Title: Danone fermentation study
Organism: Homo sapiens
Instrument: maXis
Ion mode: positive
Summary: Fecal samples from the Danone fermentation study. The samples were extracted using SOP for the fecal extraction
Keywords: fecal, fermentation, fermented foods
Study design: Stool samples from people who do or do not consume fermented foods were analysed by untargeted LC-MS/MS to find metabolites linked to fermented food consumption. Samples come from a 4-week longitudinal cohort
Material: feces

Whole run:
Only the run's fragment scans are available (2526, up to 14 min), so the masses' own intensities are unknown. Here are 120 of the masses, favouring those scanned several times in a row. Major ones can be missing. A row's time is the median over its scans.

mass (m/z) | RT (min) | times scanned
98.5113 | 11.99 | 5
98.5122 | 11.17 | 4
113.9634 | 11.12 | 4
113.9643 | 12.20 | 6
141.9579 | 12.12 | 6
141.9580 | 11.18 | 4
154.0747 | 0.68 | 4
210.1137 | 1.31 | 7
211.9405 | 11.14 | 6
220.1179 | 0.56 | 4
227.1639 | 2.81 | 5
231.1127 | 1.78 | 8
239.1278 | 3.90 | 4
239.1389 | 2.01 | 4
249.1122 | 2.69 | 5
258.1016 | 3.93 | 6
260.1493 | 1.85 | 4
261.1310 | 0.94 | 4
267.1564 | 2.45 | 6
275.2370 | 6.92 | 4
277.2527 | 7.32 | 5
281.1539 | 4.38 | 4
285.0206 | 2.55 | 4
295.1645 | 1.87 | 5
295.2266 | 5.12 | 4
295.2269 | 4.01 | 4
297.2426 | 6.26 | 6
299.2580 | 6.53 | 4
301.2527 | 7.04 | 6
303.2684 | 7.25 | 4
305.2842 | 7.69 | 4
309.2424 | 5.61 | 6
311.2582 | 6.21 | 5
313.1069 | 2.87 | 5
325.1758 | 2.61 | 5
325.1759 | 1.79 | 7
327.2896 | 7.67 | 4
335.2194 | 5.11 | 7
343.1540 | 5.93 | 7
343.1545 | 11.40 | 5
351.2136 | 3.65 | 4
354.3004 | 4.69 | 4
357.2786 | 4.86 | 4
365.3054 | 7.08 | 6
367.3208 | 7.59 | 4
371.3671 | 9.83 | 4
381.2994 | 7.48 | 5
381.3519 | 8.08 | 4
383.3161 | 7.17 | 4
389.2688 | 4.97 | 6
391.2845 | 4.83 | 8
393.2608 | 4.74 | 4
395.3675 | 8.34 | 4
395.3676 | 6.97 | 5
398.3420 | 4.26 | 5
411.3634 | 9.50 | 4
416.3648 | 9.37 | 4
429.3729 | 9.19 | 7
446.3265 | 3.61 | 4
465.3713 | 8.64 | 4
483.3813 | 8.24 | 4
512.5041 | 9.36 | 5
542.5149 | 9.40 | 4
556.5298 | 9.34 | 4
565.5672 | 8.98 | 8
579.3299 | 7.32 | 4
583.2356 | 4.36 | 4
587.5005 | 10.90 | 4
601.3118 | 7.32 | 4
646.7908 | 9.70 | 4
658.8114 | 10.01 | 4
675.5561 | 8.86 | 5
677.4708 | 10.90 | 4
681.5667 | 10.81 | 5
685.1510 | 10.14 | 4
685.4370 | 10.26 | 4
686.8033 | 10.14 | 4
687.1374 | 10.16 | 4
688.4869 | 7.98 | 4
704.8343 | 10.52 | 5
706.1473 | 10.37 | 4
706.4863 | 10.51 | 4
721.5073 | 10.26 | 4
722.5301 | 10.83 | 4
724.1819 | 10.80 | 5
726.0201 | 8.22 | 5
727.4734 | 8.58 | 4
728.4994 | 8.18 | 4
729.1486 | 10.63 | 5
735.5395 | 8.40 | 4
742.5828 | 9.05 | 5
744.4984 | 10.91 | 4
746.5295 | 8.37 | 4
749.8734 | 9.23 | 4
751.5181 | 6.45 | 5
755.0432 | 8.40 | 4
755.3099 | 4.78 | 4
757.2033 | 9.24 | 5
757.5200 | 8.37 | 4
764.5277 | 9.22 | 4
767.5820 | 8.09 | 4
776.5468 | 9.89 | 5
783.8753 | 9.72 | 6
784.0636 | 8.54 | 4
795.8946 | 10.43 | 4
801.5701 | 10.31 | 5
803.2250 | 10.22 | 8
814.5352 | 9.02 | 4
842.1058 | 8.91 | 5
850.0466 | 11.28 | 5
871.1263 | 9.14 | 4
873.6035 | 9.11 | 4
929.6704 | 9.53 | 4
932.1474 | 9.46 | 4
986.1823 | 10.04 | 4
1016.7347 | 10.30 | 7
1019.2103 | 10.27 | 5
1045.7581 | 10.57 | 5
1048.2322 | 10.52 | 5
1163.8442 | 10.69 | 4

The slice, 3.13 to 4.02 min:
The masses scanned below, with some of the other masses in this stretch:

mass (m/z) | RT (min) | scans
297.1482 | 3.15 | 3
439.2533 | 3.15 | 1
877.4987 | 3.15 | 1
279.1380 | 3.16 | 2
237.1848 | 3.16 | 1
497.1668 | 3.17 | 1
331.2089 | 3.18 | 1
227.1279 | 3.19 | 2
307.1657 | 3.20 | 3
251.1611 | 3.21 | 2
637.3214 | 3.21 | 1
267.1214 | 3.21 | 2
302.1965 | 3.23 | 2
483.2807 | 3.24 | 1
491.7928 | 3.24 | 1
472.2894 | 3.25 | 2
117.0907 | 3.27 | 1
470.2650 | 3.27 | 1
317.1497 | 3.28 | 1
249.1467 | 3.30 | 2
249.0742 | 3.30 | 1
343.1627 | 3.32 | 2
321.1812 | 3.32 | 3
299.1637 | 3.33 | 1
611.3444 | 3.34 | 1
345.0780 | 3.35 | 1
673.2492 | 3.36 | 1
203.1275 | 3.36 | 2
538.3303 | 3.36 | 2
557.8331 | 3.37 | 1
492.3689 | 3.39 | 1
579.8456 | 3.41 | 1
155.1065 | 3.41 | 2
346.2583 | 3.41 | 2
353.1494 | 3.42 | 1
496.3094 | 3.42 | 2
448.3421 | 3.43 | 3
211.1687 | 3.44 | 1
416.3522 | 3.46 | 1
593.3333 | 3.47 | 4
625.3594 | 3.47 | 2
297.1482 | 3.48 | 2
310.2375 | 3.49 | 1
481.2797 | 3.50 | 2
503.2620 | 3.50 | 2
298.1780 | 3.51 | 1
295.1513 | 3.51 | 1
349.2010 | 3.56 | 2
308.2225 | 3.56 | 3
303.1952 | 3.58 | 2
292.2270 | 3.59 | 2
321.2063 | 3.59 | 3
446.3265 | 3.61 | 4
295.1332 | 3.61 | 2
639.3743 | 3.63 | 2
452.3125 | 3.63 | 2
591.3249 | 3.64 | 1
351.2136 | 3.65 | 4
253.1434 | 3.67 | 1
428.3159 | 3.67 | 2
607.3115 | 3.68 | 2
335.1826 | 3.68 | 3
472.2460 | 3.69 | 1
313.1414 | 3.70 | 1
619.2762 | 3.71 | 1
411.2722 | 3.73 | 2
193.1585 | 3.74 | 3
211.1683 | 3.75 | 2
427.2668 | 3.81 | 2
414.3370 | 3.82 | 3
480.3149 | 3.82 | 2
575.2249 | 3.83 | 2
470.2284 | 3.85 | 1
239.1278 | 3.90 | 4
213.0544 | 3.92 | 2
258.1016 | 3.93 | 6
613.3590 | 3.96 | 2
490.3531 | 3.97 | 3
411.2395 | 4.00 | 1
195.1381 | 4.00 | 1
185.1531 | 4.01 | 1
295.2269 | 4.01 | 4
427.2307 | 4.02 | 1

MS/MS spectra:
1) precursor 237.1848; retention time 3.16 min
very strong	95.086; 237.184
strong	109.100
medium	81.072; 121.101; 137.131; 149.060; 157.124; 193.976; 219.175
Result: The ion is C15H25O2+.

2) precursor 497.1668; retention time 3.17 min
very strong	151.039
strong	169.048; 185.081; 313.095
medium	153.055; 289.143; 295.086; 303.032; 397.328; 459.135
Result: Ion C23H29O12+, likely [M+H]+ of C23H28O12; structure open. Confidence 0.96.
Peaks: m/z 151.039 C8H7O3+; m/z 153.055 C8H9O3+; m/z 185.081 C9H13O4+; m/z 289.143 C17H21O4+
Chance of each structure for C23H28O12 [M+H]+: COc1cc(C(=O)OCC2OC(Oc3cc(OC)c(OC)c(OC)c3)C(O)C(O)C2O)ccc1O: 0.45; something else: 0.55

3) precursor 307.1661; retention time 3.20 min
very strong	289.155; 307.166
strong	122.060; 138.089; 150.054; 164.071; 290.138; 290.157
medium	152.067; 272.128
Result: The ion is C16H23N2O4+. Confidence 0.98.
Peaks: m/z 122.060 C7H8NO+; m/z 164.071 C9H10NO2+; m/z 272.128 C16H18NO3+; m/z 289.155 C16H21N2O3+; m/z 290.138 C16H20NO4+; m/z 307.166 precursor

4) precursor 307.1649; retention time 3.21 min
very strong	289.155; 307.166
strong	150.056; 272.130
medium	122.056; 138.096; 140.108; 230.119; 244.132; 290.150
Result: Tentative composition C16H23N2O4+. This scan alone may not settle the call. Confidence 0.81.
Peaks: m/z 140.108 C8H14NO+; m/z 244.132 C15H18NO2+; m/z 289.155 C16H21N2O3+; m/z 307.166 precursor

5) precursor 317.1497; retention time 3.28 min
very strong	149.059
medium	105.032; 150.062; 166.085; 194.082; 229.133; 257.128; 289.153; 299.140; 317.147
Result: Ion C17H21N2O4+, likely [M+H]+ of C17H20N2O4; structure open. Confidence 0.78.
Peaks: m/z 105.032 C7H5O+; m/z 149.059 C9H9O2+; m/z 194.082 C10H12NO3+; m/z 229.133 C14H17N2O+; m/z 257.128 C15H17N2O2+; m/z 289.153 C16H21N2O3+; m/z 299.140 C17H19N2O3+; m/z 317.147 precursor

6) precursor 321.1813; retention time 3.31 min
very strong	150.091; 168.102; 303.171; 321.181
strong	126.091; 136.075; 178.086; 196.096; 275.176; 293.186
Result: Ion C17H25N2O4+, likely [M+H]+ of C17H24N2O4; structure open. Confidence 0.91.
Peaks: m/z 126.091 C7H12NO+; m/z 136.075 C8H10NO+; m/z 150.091 C9H12NO+; m/z 168.102 C9H14NO2+; m/z 178.086 C10H12NO2+; m/z 196.096 C10H14NO3+; m/z 275.176 C16H23N2O2+; m/z 293.186 C16H25N2O3+; m/z 303.171 C17H23N2O3+; m/z 321.181 precursor

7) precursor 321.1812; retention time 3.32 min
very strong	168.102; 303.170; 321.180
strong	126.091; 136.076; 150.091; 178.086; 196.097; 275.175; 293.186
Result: Ion C17H25N2O4+, likely [M+H]+ of C17H24N2O4; structure open. Confidence 0.91.
Peaks: m/z 126.091 C7H12NO+; m/z 136.076 C8H10NO+; m/z 150.091 C9H12NO+; m/z 168.102 C9H14NO2+; m/z 178.086 C10H12NO2+; m/z 196.097 C10H14NO3+; m/z 275.175 C16H23N2O2+; m/z 293.186 C16H25N2O3+; m/z 303.170 C17H23N2O3+; m/z 321.180 precursor

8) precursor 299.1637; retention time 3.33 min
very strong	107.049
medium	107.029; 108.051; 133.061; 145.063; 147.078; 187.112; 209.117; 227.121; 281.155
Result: The ion is C19H23O3+. Confidence 1.00.
Peaks: m/z 107.049 C7H7O+; m/z 187.112 C13H15O+; m/z 209.117 C12H17O3+; m/z 281.155 C19H21O2+

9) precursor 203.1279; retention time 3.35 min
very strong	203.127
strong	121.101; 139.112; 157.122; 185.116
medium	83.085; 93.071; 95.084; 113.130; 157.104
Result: The ion is C10H19O4+. Confidence 1.00.
Peaks: m/z 83.085 C6H11+; m/z 93.071 C7H9+; m/z 121.101 C9H13+; m/z 139.112 C9H15O+; m/z 157.122 C9H17O2+; m/z 185.116 C10H17O3+; m/z 203.127 precursor

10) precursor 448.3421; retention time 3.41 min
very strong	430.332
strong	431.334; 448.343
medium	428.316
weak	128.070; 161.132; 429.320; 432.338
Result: The ion is C27H46NO4+. Confidence 1.00.
Peaks: m/z 128.070 C6H10NO2+; m/z 430.332 C27H44NO3+; m/z 448.343 precursor

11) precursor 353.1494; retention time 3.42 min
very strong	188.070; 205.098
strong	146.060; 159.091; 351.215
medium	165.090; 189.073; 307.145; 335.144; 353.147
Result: The ion is C20H21N2O4+. Confidence 0.99.
Peaks: m/z 146.060 C9H8NO+; m/z 159.091 C10H11N2+; m/z 165.090 C10H13O2+; m/z 188.070 C11H10NO2+; m/z 307.145 C19H19N2O2+; m/z 353.147 precursor

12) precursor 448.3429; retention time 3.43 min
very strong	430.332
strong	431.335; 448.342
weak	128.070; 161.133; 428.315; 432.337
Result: The ion is C27H46NO4+. Confidence 1.00.
Peaks: m/z 128.070 C6H10NO2+; m/z 430.332 C27H44NO3+; m/z 448.342 precursor

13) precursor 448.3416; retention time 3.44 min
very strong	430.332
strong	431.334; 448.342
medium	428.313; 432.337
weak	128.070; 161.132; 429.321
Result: The ion is C27H46NO4+. Confidence 1.00.
Peaks: m/z 128.070 C6H10NO2+; m/z 430.332 C27H44NO3+; m/z 448.342 precursor

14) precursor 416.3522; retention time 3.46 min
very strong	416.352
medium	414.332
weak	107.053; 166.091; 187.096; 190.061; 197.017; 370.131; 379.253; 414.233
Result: Tentative composition C27H46NO2+.

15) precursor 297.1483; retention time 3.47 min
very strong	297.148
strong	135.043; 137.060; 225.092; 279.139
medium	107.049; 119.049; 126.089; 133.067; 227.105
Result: The ion is C19H21O3+. Confidence 1.00.
Peaks: m/z 107.049 C7H7O+; m/z 119.049 C8H7O+; m/z 135.043 C8H7O2+; m/z 137.060 C8H9O2+; m/z 225.092 C15H13O2+; m/z 279.139 C19H19O2+; m/z 297.148 precursor

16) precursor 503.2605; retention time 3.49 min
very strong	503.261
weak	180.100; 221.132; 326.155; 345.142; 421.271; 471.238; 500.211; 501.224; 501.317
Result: Tentative composition C26H40NaO8+. This scan alone may not settle the call.

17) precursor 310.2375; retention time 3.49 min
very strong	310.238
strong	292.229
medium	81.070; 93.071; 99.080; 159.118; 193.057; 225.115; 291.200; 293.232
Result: Tentative composition C18H32NO3+.

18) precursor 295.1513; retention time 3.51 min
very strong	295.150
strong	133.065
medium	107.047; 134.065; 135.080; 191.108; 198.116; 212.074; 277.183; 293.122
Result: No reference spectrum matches. No formula scored well.

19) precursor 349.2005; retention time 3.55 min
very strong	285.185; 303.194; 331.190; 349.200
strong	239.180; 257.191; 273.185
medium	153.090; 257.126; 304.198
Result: Ion C20H29O5+, likely [M+H]+ of C20H28O5; structure open. Confidence 0.89.
Peaks: m/z 153.090 C9H13O2+; m/z 239.180 C18H23+; m/z 273.185 C18H25O2+; m/z 285.185 C19H25O2+; m/z 303.194 C19H27O3+; m/z 331.190 C20H27O4+; m/z 349.200 precursor
Chance of each structure for C20H28O5 [M+H]+: Gibberellin A53, C=C1CC23CC1(O)CCC2C1(C)CCCC(C)(C(=O)O)C1C3C(=O)O: 0.08; C=C1CC23CC1CCC2C1(CO)CCCC(C)(C(=O)O)C1C3C(=O)O: 0.06; CC1(C(=O)O)CCCC2(C)C1C(C(=O)O)C13CC(CCC21)C1(CO1)C3: 0.03; something else: 0.83

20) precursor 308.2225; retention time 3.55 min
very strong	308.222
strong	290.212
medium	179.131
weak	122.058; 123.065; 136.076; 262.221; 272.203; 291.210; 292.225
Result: The ion is C18H30NO3+. Confidence 0.95.
Peaks: m/z 136.076 C8H10NO+; m/z 179.131 C11H17NO+•; m/z 290.212 C18H28NO2+; m/z 308.222 precursor
Chance of each structure for C18H29NO3 [M+H]+: 1-hydroxy-12-(5-hydroxy-6-methylpyridin-2-yl)dodecan-6-one, Cc1nc(CCCCCCC(=O)CCCCCO)ccc1O: 0.14; O=C(O)CC1(CN2CC3(CCCCC3)CC2=O)CCCCC1: 0.12; something else: 0.74

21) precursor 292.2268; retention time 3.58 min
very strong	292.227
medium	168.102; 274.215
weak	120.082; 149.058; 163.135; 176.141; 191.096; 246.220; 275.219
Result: Ion C18H30NO2+, likely [M+H]+ of C18H29NO2; structure open. Confidence 0.81.
Peaks: m/z 120.082 C8H10N+; m/z 163.135 C11H17N+•; m/z 168.102 C9H14NO2+; m/z 246.220 C17H28N+; m/z 274.215 C18H28NO+; m/z 292.227 precursor

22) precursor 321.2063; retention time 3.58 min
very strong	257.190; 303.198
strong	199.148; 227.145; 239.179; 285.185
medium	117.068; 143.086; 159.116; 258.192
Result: Ion C19H29O4+, likely [M+H]+ of C19H28O4; structure open. Confidence 0.91.
Peaks: m/z 143.086 C11H11+; m/z 199.148 C15H19+; m/z 239.179 C18H23+; m/z 257.190 C18H25O+; m/z 285.185 C19H25O2+

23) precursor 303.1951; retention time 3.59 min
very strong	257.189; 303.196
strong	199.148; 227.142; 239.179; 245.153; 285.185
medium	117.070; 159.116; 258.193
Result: Appears at about the same time as scan 22, and together they fit one molecule, C19H28O4, as [M+H]+ there and [M+H-H2O]+ here. That would make the ion C19H27O3+.
Peaks: m/z 117.070 C9H9+; m/z 199.148 C15H19+; m/z 227.142 C16H19O+; m/z 239.179 C18H23+; m/z 245.153 C16H21O2+; m/z 257.189 C18H25O+; m/z 285.185 C19H25O2+; m/z 303.196 precursor

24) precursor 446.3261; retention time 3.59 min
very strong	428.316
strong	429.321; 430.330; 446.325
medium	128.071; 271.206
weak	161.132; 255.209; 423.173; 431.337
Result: The ion is C27H44NO4+. Confidence 1.00.
Peaks: m/z 128.071 C6H10NO2+; m/z 271.206 C19H27O+; m/z 428.316 C27H42NO3+; m/z 446.325 precursor

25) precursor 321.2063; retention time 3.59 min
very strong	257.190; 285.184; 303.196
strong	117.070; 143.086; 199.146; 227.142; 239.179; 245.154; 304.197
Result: Ion C19H29O4+, likely [M+H]+ of C19H28O4; structure open. Confidence 0.90.
Peaks: m/z 117.070 C9H9+; m/z 143.086 C11H11+; m/z 227.142 C16H19O+; m/z 239.179 C18H23+; m/z 245.154 C16H21O2+; m/z 257.190 C18H25O+; m/z 285.184 C19H25O2+; m/z 303.196 C19H27O3+

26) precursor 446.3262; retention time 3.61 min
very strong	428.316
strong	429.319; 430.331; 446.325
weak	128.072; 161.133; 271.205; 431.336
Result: The ion is C27H44NO4+. Confidence 0.99.
Peaks: m/z 428.316 C27H42NO3+; m/z 446.325 precursor

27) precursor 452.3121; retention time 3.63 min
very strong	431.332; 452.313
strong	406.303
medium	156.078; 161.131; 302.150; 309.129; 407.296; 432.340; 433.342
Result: The ion is C24H42N3O5+. This scan alone may not settle the call.

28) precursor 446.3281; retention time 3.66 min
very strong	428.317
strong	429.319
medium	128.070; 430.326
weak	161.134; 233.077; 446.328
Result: The ion is C27H44NO4+. Confidence 1.00.
Peaks: m/z 128.070 C6H10NO2+; m/z 428.317 C27H42NO3+; m/z 446.328 precursor

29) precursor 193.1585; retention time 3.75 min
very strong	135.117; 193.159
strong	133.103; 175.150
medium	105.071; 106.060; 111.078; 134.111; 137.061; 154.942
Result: The ion is C13H21O+. Confidence 0.99.
Peaks: m/z 135.117 C10H15+; m/z 193.159 precursor
Chance of each structure for C13H20O [M+H]+: beta-ionone, CC(=O)C=CC1=C(C)CCCC1(C)C: 0.25; Ionone, CC(=O)C=CC1C(C)=CCCC1(C)C: 0.17; Edulan II, CC1CC=C2C(C)(C)CC=CC2(C)O1: 0.07; something else: 0.51

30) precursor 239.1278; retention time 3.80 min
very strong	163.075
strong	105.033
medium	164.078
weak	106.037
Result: Ion C13H19O4+, likely [M+H]+ of C13H18O4; structure open. Confidence 1.00. Likely class: Benzene and substituted derivatives.
Peaks: m/z 105.033 C7H5O+; m/z 163.075 C10H11O2+

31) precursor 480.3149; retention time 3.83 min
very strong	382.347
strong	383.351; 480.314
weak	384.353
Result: Ion C27H46NO4S+, likely [M+H]+ of C27H45NO4S; structure open. Confidence 0.79.
Peaks: m/z 382.347 C27H44N+; m/z 480.314 precursor

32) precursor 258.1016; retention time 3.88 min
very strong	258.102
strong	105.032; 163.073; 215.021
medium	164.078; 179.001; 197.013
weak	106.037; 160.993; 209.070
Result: Probably not a sample metabolite as such: calcium adduct ion, CaC10H20NO4+. Confidence 0.52.

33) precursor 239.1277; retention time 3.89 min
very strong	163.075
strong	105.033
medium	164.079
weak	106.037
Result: Ion C13H19O4+, likely [M+H]+ of C13H18O4; structure open. Confidence 1.00.
Peaks: m/z 105.033 C7H5O+; m/z 163.075 C10H11O2+

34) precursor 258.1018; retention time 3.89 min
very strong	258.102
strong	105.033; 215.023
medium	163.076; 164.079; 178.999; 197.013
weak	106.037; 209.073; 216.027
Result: Probably not a sample metabolite as such: calcium adduct ion, CaC10H20NO4+. Confidence 0.52.

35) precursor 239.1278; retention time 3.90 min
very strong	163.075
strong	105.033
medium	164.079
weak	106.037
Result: Ion C13H19O4+, likely [M+H]+ of C13H18O4; structure open. Confidence 1.00.
Peaks: m/z 105.033 C7H5O+; m/z 163.075 C10H11O2+

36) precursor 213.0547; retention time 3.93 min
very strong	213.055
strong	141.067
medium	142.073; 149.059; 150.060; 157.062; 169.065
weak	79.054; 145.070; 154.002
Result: Tentative composition C13H9O3+.

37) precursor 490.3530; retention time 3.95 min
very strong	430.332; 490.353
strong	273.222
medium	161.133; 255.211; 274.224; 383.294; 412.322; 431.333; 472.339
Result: Ion C29H48NO5+, likely [M+H]+ of C29H47NO5; structure open. Confidence 0.94. Likely class: Steroids and steroid derivatives.
Peaks: m/z 161.133 C12H17+; m/z 255.211 C19H27+; m/z 273.222 C19H29O+; m/z 383.294 C26H39O2+; m/z 412.322 C27H42NO2+; m/z 430.332 C27H44NO3+; m/z 472.339 C29H46NO4+; m/z 490.353 precursor
Chance of each structure for C29H47NO5 [M+H]+: CC(=O)OC1CC(CO)CNC12OC1CC3C4CCC5CC(O)CCC5(C)C4CCC3(C)C1C2C (in silico): 0.15; CC(=O)OC1CCC2(C)C(CCC3C2CCC2(C)C3CC3OC4(NCC(CO)CC4O)C(C)C32)C1 (in silico): 0.03; something else: 0.82

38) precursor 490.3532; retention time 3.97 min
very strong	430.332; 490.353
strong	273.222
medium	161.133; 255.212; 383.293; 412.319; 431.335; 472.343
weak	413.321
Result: Ion C29H48NO5+, likely [M+H]+ of C29H47NO5; structure open. Confidence 0.94. Likely class: Steroids and steroid derivatives.
Peaks: m/z 161.133 C12H17+; m/z 273.222 C19H29O+; m/z 383.293 C26H39O2+; m/z 412.319 C27H42NO2+; m/z 430.332 C27H44NO3+; m/z 472.343 C29H46NO4+; m/z 490.353 precursor
Chance of each structure for C29H47NO5 [M+H]+: CC(=O)OC1CC(CO)CNC12OC1CC3C4CCC5CC(O)CCC5(C)C4CCC3(C)C1C2C (in silico): 0.15; CC(=O)OC1CCC2(C)C(CCC3C2CCC2(C)C3CC3OC4(NCC(CO)CC4O)C(C)C32)C1 (in silico): 0.03; something else: 0.82

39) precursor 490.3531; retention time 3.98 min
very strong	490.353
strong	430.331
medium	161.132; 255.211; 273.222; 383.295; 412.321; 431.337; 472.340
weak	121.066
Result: The ion is C29H48NO5+. Confidence 1.00.
Peaks: m/z 121.066 C8H9O+; m/z 161.132 C12H17+; m/z 255.211 C19H27+; m/z 273.222 C19H29O+; m/z 383.295 C26H39O2+; m/z 412.321 C27H42NO2+; m/z 430.331 C27H44NO3+; m/z 472.340 C29H46NO4+; m/z 490.353 precursor

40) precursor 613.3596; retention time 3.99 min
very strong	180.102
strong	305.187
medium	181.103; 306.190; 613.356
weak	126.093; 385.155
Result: Tentative composition C33H49N4O7+. Confidence 0.70.
Peaks: m/z 180.102 C10H14NO2+; m/z 305.187 C17H25N2O3+; m/z 613.356 precursor

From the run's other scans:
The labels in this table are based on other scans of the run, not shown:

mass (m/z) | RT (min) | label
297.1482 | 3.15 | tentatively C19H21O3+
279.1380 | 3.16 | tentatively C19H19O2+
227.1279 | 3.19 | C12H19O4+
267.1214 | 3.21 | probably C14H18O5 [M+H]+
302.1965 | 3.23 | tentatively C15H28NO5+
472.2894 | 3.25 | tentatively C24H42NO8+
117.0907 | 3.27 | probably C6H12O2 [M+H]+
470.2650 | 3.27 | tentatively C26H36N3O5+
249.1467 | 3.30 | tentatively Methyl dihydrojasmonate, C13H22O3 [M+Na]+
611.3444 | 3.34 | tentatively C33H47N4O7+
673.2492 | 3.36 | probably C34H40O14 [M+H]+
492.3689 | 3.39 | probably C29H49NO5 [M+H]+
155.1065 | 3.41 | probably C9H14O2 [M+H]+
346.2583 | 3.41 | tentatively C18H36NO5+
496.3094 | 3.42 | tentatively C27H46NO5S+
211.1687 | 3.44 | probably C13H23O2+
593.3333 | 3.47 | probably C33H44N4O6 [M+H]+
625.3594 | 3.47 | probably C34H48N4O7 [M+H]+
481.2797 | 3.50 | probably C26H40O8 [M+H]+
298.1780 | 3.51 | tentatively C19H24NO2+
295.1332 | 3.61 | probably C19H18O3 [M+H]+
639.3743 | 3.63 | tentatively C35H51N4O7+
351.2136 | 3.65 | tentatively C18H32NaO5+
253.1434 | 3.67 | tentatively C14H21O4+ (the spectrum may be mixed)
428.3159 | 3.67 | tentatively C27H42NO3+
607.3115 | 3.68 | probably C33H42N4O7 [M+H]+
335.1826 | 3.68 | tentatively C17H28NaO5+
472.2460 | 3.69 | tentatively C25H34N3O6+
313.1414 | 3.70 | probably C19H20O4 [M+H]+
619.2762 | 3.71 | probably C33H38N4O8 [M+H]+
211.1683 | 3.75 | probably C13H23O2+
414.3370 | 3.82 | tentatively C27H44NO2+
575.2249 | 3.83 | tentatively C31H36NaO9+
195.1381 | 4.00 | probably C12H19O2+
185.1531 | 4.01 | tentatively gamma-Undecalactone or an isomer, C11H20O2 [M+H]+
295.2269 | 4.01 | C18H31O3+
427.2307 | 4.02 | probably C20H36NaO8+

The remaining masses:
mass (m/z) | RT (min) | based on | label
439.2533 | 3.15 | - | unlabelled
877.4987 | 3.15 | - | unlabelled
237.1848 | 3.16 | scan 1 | probably C15H25O2+
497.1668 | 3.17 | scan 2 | probably C23H28O12 [M+H]+
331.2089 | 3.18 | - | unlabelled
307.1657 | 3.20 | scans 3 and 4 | C16H23N2O4+
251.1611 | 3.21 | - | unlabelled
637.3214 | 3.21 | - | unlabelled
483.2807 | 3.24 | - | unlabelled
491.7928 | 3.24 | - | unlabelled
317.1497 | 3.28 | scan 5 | probably C17H20N2O4 [M+H]+
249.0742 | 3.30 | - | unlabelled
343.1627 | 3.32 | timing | probably [M+Na]+ of the molecule that gives 321.1812 (C17H24N2O4)
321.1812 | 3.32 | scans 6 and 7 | probably C17H24N2O4 [M+H]+
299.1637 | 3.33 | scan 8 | C19H23O3+
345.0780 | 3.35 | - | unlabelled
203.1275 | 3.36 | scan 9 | C10H19O4+
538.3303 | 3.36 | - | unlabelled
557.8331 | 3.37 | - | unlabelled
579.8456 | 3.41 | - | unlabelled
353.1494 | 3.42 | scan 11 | C20H21N2O4+
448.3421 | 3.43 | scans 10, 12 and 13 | C27H46NO4+
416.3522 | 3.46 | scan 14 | tentatively C27H46NO2+
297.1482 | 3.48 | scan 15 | C19H21O3+
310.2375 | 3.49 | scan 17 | tentatively C18H32NO3+
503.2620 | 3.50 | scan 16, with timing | probably [M+Na]+ of the molecule that gives 481.2797 (C26H40O8)
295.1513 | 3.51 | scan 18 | unlabelled
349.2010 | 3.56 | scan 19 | probably C20H28O5 [M+H]+
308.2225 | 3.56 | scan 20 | C18H30NO3+
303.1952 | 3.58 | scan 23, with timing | probably [M+H-H2O]+ of the molecule that gives 321.2063 (C19H28O4)
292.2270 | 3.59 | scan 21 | probably C18H29NO2 [M+H]+
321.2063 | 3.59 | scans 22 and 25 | probably C19H28O4 [M+H]+
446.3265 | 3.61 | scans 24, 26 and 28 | C27H44NO4+
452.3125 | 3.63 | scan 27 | probably C24H42N3O5+
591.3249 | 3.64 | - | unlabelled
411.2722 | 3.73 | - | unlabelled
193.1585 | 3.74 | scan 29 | C13H21O+
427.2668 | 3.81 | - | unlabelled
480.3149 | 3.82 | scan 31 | probably C27H45NO4S [M+H]+
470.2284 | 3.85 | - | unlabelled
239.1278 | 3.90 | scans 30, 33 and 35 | probably C13H18O4 [M+H]+
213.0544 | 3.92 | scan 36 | tentatively C13H9O3+
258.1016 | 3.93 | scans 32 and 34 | probably a calcium adduct ion
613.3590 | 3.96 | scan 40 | tentatively C33H49N4O7+
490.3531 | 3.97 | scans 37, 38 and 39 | probably C29H47NO5 [M+H]+
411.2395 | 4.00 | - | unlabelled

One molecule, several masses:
- At 3.32 min, 2 masses probably come from one molecule, C17H24N2O4: 321.1812 [M+H]+ and 343.1627 [M+Na]+.
- At 3.50 min, 2 masses probably come from one molecule, C26H40O8: 481.2797 [M+H]+ and 503.2620 [M+Na]+.
- At 3.59 min, 2 masses probably come from one molecule, C19H28O4: 321.2063 [M+H]+ and 303.1952 [M+H-H2O]+.